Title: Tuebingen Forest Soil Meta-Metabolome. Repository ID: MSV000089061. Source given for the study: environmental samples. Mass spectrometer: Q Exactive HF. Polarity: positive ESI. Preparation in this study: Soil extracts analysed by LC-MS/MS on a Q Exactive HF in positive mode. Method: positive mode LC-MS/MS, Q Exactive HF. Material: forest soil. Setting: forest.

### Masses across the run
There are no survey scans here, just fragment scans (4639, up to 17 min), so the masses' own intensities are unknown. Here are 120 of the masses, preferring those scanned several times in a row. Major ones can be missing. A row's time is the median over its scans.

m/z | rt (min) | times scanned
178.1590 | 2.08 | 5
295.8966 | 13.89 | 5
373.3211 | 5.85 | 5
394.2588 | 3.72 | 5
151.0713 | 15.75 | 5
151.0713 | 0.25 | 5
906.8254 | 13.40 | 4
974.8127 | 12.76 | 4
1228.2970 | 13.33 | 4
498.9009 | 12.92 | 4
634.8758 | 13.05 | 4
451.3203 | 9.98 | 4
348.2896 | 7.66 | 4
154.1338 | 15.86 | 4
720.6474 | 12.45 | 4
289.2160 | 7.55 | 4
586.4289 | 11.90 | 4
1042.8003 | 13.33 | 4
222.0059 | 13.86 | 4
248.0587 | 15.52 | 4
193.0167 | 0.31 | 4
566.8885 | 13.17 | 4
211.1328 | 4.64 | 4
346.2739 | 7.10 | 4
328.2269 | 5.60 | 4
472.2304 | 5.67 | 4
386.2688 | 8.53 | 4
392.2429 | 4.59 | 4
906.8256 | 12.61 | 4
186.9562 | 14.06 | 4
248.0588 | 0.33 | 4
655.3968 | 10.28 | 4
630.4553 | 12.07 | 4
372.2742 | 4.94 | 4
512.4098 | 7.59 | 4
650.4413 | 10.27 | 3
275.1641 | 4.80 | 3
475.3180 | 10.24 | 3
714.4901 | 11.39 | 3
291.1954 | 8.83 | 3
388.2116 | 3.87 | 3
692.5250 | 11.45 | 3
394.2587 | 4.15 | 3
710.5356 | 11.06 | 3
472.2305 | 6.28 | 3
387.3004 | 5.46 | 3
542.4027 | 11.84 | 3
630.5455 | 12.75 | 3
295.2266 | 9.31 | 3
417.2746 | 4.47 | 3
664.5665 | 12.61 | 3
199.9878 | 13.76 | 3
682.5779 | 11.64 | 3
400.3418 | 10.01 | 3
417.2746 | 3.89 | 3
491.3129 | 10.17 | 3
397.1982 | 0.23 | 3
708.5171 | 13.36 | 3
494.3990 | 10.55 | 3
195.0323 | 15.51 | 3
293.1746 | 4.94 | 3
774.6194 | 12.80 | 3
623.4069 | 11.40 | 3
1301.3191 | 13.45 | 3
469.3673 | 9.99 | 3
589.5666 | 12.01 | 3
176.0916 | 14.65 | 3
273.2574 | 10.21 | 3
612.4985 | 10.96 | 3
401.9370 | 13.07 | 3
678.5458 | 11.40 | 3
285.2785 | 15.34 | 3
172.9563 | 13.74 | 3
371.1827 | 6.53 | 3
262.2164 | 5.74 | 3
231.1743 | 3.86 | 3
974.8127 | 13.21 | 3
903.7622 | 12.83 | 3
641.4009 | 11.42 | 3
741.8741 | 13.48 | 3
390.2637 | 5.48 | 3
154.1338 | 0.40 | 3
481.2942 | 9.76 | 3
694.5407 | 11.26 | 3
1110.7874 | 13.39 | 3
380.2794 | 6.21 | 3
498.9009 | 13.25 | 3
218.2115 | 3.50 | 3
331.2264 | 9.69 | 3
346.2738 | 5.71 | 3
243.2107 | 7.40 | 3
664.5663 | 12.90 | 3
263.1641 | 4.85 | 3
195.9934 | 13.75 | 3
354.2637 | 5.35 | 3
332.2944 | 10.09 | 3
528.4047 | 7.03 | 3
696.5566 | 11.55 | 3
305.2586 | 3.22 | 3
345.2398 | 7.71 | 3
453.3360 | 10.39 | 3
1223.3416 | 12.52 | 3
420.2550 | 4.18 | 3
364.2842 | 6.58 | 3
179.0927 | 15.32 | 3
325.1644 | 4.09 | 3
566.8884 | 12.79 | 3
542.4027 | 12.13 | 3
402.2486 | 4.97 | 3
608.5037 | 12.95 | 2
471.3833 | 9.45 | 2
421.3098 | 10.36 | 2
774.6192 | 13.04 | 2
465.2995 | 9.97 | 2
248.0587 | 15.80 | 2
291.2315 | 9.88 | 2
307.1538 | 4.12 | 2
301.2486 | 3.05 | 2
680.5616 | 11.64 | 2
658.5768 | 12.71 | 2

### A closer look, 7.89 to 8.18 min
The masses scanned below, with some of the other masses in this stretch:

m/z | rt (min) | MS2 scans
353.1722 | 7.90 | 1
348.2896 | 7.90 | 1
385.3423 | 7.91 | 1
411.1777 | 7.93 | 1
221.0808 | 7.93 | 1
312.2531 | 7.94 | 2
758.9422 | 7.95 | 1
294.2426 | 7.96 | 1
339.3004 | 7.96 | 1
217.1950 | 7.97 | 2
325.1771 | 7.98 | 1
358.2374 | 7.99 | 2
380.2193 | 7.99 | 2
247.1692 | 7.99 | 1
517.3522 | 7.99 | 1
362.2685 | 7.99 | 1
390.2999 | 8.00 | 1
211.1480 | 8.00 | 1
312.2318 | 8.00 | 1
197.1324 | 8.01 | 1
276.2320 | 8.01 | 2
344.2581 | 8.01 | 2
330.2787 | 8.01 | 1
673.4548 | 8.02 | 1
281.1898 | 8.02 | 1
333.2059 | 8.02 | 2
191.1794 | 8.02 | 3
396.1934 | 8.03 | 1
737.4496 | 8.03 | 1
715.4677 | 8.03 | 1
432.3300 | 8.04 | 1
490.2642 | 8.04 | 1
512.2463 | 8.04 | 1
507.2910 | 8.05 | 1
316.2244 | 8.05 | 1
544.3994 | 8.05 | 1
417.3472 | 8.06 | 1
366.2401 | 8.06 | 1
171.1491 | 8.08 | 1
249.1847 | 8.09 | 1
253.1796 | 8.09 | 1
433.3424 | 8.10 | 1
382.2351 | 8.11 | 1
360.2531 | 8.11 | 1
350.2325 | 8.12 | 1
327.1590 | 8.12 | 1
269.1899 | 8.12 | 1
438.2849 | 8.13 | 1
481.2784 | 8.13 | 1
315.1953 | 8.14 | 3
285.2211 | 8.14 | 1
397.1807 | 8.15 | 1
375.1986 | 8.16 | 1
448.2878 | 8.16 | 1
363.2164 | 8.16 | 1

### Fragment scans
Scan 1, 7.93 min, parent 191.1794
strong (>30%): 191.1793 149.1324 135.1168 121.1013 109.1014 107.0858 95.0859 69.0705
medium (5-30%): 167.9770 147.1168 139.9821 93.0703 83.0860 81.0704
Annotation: The ion is C14H23+.
Assigned peaks: 69.0705 = C5H9+; 81.0704 = C6H9+; 83.0860 = C6H11+; 93.0703 = C7H9+; 95.0859 = C7H11+; 107.0858 = C8H11+; 109.1014 = C8H13+; 149.1324 = C11H17+; 191.1793 = C14H23+ precursor

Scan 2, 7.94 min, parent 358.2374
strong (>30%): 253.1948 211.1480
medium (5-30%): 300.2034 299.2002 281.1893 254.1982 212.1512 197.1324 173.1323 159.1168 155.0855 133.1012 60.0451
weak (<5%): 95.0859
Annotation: The ion is C22H32NO3+.
Assigned peaks: 60.0451 = C2H6NO+; 95.0859 = C7H11+; 155.0855 = C12H11+; 197.1324 = C15H17+; 211.1480 = C16H19+; 253.1948 = C19H25+; 299.2002 = C20H27O2+

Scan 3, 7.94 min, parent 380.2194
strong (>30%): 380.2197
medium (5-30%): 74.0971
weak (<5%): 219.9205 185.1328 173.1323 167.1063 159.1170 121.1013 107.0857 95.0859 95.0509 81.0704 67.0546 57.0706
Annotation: Likely formula C22H31NO3 ([M+Na]+, ion C22H31NNaO3+). Another ion of the same compound would help confirm this.
Assigned peaks: 57.0706 = C4H9+; 67.0546 = C5H7+; 74.0971 = C4H12N+; 81.0704 = C6H9+; 95.0859 = C7H11+; 107.0857 = C8H11+; 167.1063 = C10H15O2+; 185.1328 = C14H17+; 380.2197 = C22H31NNaO3+ precursor

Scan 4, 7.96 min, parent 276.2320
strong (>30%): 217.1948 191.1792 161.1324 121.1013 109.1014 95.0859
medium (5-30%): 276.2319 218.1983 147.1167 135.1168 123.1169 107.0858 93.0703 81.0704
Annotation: Best ion formula, uncertain: C18H30NO+.
Assigned peaks: 81.0704 = C6H9+; 93.0703 = C7H9+; 95.0859 = C7H11+; 107.0858 = C8H11+; 109.1014 = C8H13+; 161.1324 = C12H17+; 191.1792 = C14H23+; 217.1948 = C16H25+; 276.2319 = C18H30NO+ precursor

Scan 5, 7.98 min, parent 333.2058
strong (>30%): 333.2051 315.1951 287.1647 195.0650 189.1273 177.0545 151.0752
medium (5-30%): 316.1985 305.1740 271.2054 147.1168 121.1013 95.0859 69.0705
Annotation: The ion is C20H29O4+.
Assigned peaks: 69.0705 = C5H9+; 95.0859 = C7H11+; 151.0752 = C9H11O2+; 177.0545 = C10H9O3+; 189.1273 = C13H17O+; 195.0650 = C10H11O4+; 271.2054 = C19H27O+; 287.1647 = C18H23O3+; 315.1951 = C20H27O3+; 333.2051 = C20H29O4+ precursor

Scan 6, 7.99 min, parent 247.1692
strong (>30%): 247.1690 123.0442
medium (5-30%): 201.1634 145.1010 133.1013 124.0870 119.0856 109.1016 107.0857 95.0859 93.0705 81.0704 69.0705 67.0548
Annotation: The ion is C16H23O2+.
Assigned peaks: 67.0548 = C5H7+; 69.0705 = C5H9+; 81.0704 = C6H9+; 93.0705 = C7H9+; 95.0859 = C7H11+; 107.0857 = C8H11+; 109.1016 = C8H13+; 119.0856 = C9H11+; 123.0442 = C7H7O2+; 201.1634 = C15H21+; 247.1690 = C16H23O2+ precursor

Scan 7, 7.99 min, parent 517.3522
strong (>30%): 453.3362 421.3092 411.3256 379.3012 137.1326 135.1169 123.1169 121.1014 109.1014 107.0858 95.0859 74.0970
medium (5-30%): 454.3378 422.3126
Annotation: Likely formula C31H48O6 ([M+H]+, ion C31H49O6+).
Assigned peaks: 95.0859 = C7H11+; 107.0858 = C8H11+; 109.1014 = C8H13+; 137.1326 = C10H17+; 379.3012 = C27H39O+; 411.3256 = C28H43O2+; 453.3362 = C30H45O3+

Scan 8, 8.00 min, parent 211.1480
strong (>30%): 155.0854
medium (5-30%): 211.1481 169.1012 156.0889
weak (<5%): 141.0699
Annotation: The ion is C16H19+.
Assigned peaks: 141.0699 = C11H9+; 155.0854 = C12H11+; 169.1012 = C13H13+; 211.1481 = C16H19+ precursor

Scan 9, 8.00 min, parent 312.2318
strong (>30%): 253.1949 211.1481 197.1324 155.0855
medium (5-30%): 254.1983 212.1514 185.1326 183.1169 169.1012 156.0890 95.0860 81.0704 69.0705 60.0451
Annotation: The ion is C21H30NO+.
Assigned peaks: 60.0451 = C2H6NO+; 69.0705 = C5H9+; 81.0704 = C6H9+; 95.0860 = C7H11+; 155.0855 = C12H11+; 169.1012 = C13H13+; 183.1169 = C14H15+; 185.1326 = C14H17+; 197.1324 = C15H17+; 211.1481 = C16H19+; 253.1949 = C19H25+

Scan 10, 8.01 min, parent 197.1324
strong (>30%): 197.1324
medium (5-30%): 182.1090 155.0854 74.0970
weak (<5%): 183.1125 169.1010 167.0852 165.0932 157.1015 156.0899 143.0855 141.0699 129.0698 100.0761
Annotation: The ion is C15H17+.
Assigned peaks: 129.0698 = C10H9+; 141.0699 = C11H9+; 143.0855 = C11H11+; 155.0854 = C12H11+; 157.1015 = C12H13+; 167.0852 = C13H11+; 169.1010 = C13H13+; 182.1090 = C14H14+•; 197.1324 = C15H17+ precursor

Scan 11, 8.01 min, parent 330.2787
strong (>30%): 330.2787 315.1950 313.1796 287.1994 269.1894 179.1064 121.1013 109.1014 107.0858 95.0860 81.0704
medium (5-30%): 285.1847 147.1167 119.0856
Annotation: The ion is C22H36NO+. This scan alone may not settle the call.

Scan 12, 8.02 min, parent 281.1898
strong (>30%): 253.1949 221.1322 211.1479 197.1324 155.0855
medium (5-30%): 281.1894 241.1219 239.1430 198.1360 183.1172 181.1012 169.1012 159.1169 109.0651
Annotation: The ion is C20H25O+.
Assigned peaks: 109.0651 = C7H9O+; 155.0855 = C12H11+; 169.1012 = C13H13+; 181.1012 = C14H13+; 183.1172 = C14H15+; 197.1324 = C15H17+; 211.1479 = C16H19+; 221.1322 = C17H17+; 239.1430 = C17H19O+; 253.1949 = C19H25+; 281.1894 = C20H25O+ precursor

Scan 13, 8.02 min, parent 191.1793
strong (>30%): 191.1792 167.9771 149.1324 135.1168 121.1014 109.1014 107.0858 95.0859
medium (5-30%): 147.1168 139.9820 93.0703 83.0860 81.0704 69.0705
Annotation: The ion is C14H23+.
Assigned peaks: 69.0705 = C5H9+; 81.0704 = C6H9+; 83.0860 = C6H11+; 93.0703 = C7H9+; 95.0859 = C7H11+; 107.0858 = C8H11+; 109.1014 = C8H13+; 149.1324 = C11H17+; 191.1792 = C14H23+ precursor

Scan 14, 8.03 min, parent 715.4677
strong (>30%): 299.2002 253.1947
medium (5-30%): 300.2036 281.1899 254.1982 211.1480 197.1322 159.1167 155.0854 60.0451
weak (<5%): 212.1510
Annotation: The ion is C44H63N2O6+.
Ranked candidates for C22H31NO3 [2M+H]+: CC(=O)NC1CC2C(C)(C(=O)O)CCCC2(C)c2ccc(C(C)C)cc21 (in silico), p=0.21; something else, p=0.79
Assigned peaks: 60.0451 = C2H6NO+; 155.0854 = C12H11+; 197.1322 = C15H17+; 211.1480 = C16H19+; 253.1947 = C19H25+; 281.1899 = C20H25O+; 299.2002 = C20H27O2+

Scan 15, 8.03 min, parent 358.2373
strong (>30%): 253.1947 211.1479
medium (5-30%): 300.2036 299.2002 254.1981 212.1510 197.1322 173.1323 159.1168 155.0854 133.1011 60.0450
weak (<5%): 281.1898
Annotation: The ion is C22H32NO3+.
Assigned peaks: 60.0450 = C2H6NO+; 155.0854 = C12H11+; 197.1322 = C15H17+; 211.1479 = C16H19+; 253.1947 = C19H25+; 281.1898 = C20H25O+; 299.2002 = C20H27O2+

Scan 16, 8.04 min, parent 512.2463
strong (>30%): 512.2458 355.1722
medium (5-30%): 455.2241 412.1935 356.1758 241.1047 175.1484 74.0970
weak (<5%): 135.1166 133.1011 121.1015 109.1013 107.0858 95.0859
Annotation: Low-mass fragments fit 109.1013 C8H13+, 107.0858 C8H11+, 95.0859 C7H11+, 74.0970 C4H12N+.

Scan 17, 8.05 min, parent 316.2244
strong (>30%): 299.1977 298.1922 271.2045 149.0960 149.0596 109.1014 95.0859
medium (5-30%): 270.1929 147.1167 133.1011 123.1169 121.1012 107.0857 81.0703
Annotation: Precursor loses CH3NO to 271.2045. Low-mass fragments fit 149.0960 C10H13O+, 109.1014 C8H13+, 107.0857 C8H11+, 95.0859 C7H11+, 81.0703 C6H9+.

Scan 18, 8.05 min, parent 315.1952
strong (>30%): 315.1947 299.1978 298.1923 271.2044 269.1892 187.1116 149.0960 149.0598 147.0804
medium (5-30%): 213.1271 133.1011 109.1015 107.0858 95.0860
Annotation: The ion is C20H27O3+.
Ranked candidates: CC(C)c1ccc2c(c1)C(=O)CC1C(C)(C(=O)O)CCCC21C as [M+H]+, p=0.29; CC(C)c1ccc2c(c1)C(OO)CC1C(C)(C(=O)O)CCCC21C as [M+H-H2O]+, p=0.12; 12-Oxograndiflorenic acid, C=C1CC23CCC4C(C)(C(=O)O)CCCC4(C)C2=CC(=O)C1C3 as [M+H]+, p=0.11; CC(C)c1ccc2c(c1)C(=O)CC1C(C)(OC=O)CCCC21C as [M+H]+, p=0.08; something else, p=0.40
Assigned peaks: 95.0860 = C7H11+; 107.0858 = C8H11+; 109.1015 = C8H13+; 147.0804 = C10H11O+; 149.0598 = C9H9O2+; 149.0960 = C10H13O+; 187.1116 = C13H15O+; 213.1271 = C15H17O+; 298.1923 = C20H26O2+•; 315.1947 = C20H27O3+ precursor

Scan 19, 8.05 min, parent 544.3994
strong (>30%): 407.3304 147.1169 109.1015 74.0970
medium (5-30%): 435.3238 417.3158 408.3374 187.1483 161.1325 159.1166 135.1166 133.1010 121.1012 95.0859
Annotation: The ion is C33H54NO5+.
Assigned peaks: 95.0859 = C7H11+; 109.1015 = C8H13+; 161.1325 = C12H17+; 187.1483 = C14H19+; 407.3304 = C29H43O+; 417.3158 = C30H41O+

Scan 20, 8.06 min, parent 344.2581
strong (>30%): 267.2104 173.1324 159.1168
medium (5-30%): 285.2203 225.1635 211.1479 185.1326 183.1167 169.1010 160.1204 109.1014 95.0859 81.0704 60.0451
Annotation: Likely formula C22H33NO2 ([M+H]+, ion C22H34NO2+).
Assigned peaks: 60.0451 = C2H6NO+; 81.0704 = C6H9+; 95.0859 = C7H11+; 109.1014 = C8H13+; 169.1010 = C13H13+; 183.1167 = C14H15+; 185.1326 = C14H17+; 211.1479 = C16H19+; 225.1635 = C17H21+; 267.2104 = C20H27+

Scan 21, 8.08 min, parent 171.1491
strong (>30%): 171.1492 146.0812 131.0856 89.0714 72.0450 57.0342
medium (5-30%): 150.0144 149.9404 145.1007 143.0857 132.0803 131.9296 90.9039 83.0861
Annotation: Likely formula C9H18N2O ([M+H]+, ion C9H19N2O+).
Assigned peaks: 57.0342 = C3H5O+; 72.0450 = C3H6NO+; 83.0861 = C6H11+; 89.0714 = C3H9N2O+; 171.1492 = C9H19N2O+ precursor

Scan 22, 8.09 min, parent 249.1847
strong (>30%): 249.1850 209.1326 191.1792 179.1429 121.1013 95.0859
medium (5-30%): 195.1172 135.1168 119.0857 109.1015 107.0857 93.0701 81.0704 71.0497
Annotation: The ion is C16H25O2+.
Assigned peaks: 71.0497 = C4H7O+; 81.0704 = C6H9+; 93.0701 = C7H9+; 95.0859 = C7H11+; 107.0857 = C8H11+; 109.1015 = C8H13+; 119.0857 = C9H11+; 179.1429 = C12H19O+; 191.1792 = C14H23+; 249.1850 = C16H25O2+ precursor

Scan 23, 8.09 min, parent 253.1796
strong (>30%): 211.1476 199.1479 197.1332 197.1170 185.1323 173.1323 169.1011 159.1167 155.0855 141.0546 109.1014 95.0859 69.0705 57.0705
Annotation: Likely formula C15H24O3 ([M+H]+, ion C15H25O3+).
Assigned peaks: 57.0705 = C4H9+; 69.0705 = C5H9+; 95.0859 = C7H11+; 109.1014 = C8H13+; 141.0546 = C7H9O3+; 155.0855 = C12H11+; 169.1011 = C13H13+; 185.1323 = C14H17+; 197.1170 = C11H17O3+; 199.1479 = C15H19+

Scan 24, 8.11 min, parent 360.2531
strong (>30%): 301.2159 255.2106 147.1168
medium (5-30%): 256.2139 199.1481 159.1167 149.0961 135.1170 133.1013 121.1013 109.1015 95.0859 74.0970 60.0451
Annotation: Likely formula C22H33NO3 ([M+H]+, ion C22H34NO3+). Class: Prenol lipids.
Assigned peaks: 60.0451 = C2H6NO+; 74.0970 = C4H12N+; 95.0859 = C7H11+; 109.1015 = C8H13+; 149.0961 = C10H13O+; 199.1481 = C15H19+; 255.2106 = C19H27+; 301.2159 = C20H29O2+

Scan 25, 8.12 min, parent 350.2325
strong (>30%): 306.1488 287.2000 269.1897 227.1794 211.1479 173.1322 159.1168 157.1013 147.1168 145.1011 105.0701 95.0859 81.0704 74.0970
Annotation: The ion is C20H32NO4+.
Assigned peaks: 81.0704 = C6H9+; 95.0859 = C7H11+; 105.0701 = C8H9+; 157.1013 = C12H13+; 227.1794 = C17H23+; 269.1897 = C19H25O+; 287.2000 = C19H27O2+

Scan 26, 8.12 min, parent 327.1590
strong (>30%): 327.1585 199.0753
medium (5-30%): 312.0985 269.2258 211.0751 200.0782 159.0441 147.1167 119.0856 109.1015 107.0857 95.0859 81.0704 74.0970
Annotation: Likely formula C20H22O4 ([M+H]+, ion C20H23O4+).
Ranked candidates for C20H22O4 [M+H]+: CC1(C(=O)O)CCCC2(C)c3ccc4ccoc4c(=O)c3CCC12 (in silico), p=0.13; Cc1coc2c(O)c3c(cc12)C1CC2C(C)(C)CCCC32C(=O)O1, p=0.08; something else, p=0.79
Assigned peaks: 81.0704 = C6H9+; 95.0859 = C7H11+; 107.0857 = C8H11+; 109.1015 = C8H13+; 119.0856 = C9H11+; 159.0441 = C10H7O2+; 199.0753 = C13H11O2+; 211.0751 = C14H11O2+; 327.1585 = C20H23O4+ precursor

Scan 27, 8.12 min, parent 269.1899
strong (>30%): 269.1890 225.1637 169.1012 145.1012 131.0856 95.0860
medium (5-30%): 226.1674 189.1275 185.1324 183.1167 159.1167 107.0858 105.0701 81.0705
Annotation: The ion is C19H25O+.
Assigned peaks: 81.0705 = C6H9+; 95.0860 = C7H11+; 105.0701 = C8H9+; 107.0858 = C8H11+; 169.1012 = C13H13+; 183.1167 = C14H15+; 185.1324 = C14H17+; 189.1275 = C13H17O+; 225.1637 = C17H21+; 269.1890 = C19H25O+ precursor

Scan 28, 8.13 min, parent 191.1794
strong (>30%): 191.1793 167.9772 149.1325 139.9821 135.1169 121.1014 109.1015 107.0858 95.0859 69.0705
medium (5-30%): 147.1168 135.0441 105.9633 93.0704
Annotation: The ion is C14H23+.
Assigned peaks: 69.0705 = C5H9+; 93.0704 = C7H9+; 95.0859 = C7H11+; 107.0858 = C8H11+; 109.1015 = C8H13+; 149.1325 = C11H17+; 191.1793 = C14H23+ precursor

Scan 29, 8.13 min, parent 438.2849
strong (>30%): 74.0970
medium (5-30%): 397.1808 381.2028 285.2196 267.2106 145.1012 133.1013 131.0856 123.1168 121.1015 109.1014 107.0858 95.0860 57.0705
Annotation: The ion is C24H40NO6+.
Assigned peaks: 57.0705 = C4H9+; 95.0860 = C7H11+; 107.0858 = C8H11+; 109.1014 = C8H13+

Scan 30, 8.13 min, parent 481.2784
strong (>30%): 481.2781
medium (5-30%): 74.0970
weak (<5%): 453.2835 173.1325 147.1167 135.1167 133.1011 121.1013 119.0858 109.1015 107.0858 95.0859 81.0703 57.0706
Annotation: Best ion formula, uncertain: C24H42NaO8+. Another ion of the same compound would help confirm this.

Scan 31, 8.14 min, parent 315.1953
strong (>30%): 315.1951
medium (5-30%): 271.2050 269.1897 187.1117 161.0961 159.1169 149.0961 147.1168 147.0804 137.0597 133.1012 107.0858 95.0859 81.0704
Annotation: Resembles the [M+H]+ spectrum of 9-hydroxy-1,4a-dimethyl-7-propan-2-yl-2,3,4,9,10,10a-hexahydrophenanthrene-1-carboxylic acid (CC(C)c1ccc2c(c1)C(O)CC1C(C)(C(=O)O)CCCC21C, m/z 317.2111); the precursor differs by -H2. That gives C20H26O3 ([M+H]+). The formula is firmer than the structure.
Assigned peaks: 81.0704 = C6H9+; 95.0859 = C7H11+; 107.0858 = C8H11+; 147.0804 = C10H11O+; 149.0961 = C10H13O+; 161.0961 = C11H13O+; 187.1117 = C13H15O+; 269.1897 = C19H25O+; 315.1951 = C20H27O3+ precursor

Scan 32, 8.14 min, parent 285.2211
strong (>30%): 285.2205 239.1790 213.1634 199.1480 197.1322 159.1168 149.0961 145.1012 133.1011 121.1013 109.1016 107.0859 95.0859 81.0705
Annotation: The ion is C20H29O+.
Assigned peaks: 81.0705 = C6H9+; 95.0859 = C7H11+; 107.0859 = C8H11+; 109.1016 = C8H13+; 149.0961 = C10H13O+; 197.1322 = C15H17+; 199.1480 = C15H19+; 213.1634 = C16H21+; 239.1790 = C18H23+; 285.2205 = C20H29O+ precursor

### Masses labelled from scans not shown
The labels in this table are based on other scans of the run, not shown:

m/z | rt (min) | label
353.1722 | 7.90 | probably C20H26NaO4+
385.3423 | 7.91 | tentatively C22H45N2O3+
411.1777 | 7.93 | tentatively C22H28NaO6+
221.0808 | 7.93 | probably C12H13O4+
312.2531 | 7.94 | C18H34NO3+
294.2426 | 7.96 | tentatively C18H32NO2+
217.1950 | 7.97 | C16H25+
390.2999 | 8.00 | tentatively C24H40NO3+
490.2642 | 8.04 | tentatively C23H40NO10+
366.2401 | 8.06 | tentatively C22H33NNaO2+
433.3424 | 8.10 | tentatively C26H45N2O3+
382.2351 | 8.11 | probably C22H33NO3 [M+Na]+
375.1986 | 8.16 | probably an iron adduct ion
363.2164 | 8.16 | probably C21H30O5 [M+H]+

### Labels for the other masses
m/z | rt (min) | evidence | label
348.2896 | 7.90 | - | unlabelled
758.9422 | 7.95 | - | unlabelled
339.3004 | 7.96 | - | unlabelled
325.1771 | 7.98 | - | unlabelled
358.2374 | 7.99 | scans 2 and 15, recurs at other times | C22H32NO3+ (perhaps background, or a peak's tail)
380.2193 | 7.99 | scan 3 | probably C22H31NO3 [M+Na]+
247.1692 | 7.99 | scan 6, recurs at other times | C16H23O2+ (perhaps background, or a peak's tail)
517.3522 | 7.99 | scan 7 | probably C31H48O6 [M+H]+
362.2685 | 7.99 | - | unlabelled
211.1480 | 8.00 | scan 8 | C16H19+
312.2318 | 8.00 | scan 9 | C21H30NO+
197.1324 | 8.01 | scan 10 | C15H17+
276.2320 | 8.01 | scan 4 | tentatively C18H30NO+
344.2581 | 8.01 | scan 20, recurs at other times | probably C22H33NO2 [M+H]+ (perhaps background, or a peak's tail)
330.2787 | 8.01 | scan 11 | probably C22H36NO+
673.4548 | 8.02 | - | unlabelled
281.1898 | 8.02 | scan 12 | C20H25O+
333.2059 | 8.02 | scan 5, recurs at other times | C20H29O4+ (perhaps background, or a peak's tail)
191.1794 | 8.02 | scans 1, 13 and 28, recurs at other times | C14H23+ (perhaps background, or a peak's tail)
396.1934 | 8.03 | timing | probably [M+K]+ of the molecule that gives 380.2193 (C22H31NO3)
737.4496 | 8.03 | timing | probably [2M+Na]+ of the molecule that gives 380.2193 (C22H31NO3)
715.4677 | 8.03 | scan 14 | C44H63N2O6+
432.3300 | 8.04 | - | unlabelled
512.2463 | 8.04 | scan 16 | unlabelled
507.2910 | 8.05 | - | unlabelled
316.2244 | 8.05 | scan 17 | unlabelled
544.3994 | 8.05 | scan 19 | C33H54NO5+
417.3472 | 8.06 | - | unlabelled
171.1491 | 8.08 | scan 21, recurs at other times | probably C9H18N2O [M+H]+ (perhaps background, or a peak's tail)
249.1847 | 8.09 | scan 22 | C16H25O2+
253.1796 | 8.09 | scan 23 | probably C15H24O3 [M+H]+
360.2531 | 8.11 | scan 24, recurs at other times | probably C22H33NO3 [M+H]+ (perhaps background, or a peak's tail)
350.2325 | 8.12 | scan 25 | C20H32NO4+
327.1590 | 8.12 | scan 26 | probably C20H22O4 [M+H]+
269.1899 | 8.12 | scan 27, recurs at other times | C19H25O+ (perhaps background, or a peak's tail)
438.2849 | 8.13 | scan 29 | C24H40NO6+
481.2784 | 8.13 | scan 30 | tentatively C24H42NaO8+
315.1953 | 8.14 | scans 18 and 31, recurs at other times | probably C20H26O3 [M+H]+ (perhaps background, or a peak's tail)
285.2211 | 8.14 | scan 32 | C20H29O+
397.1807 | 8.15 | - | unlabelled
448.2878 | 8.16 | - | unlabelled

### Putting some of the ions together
- At 7.99 min, 3 masses probably come from one molecule, C22H31NO3: 380.2193 [M+Na]+, 396.1934 [M+K]+ and 737.4496 [2M+Na]+.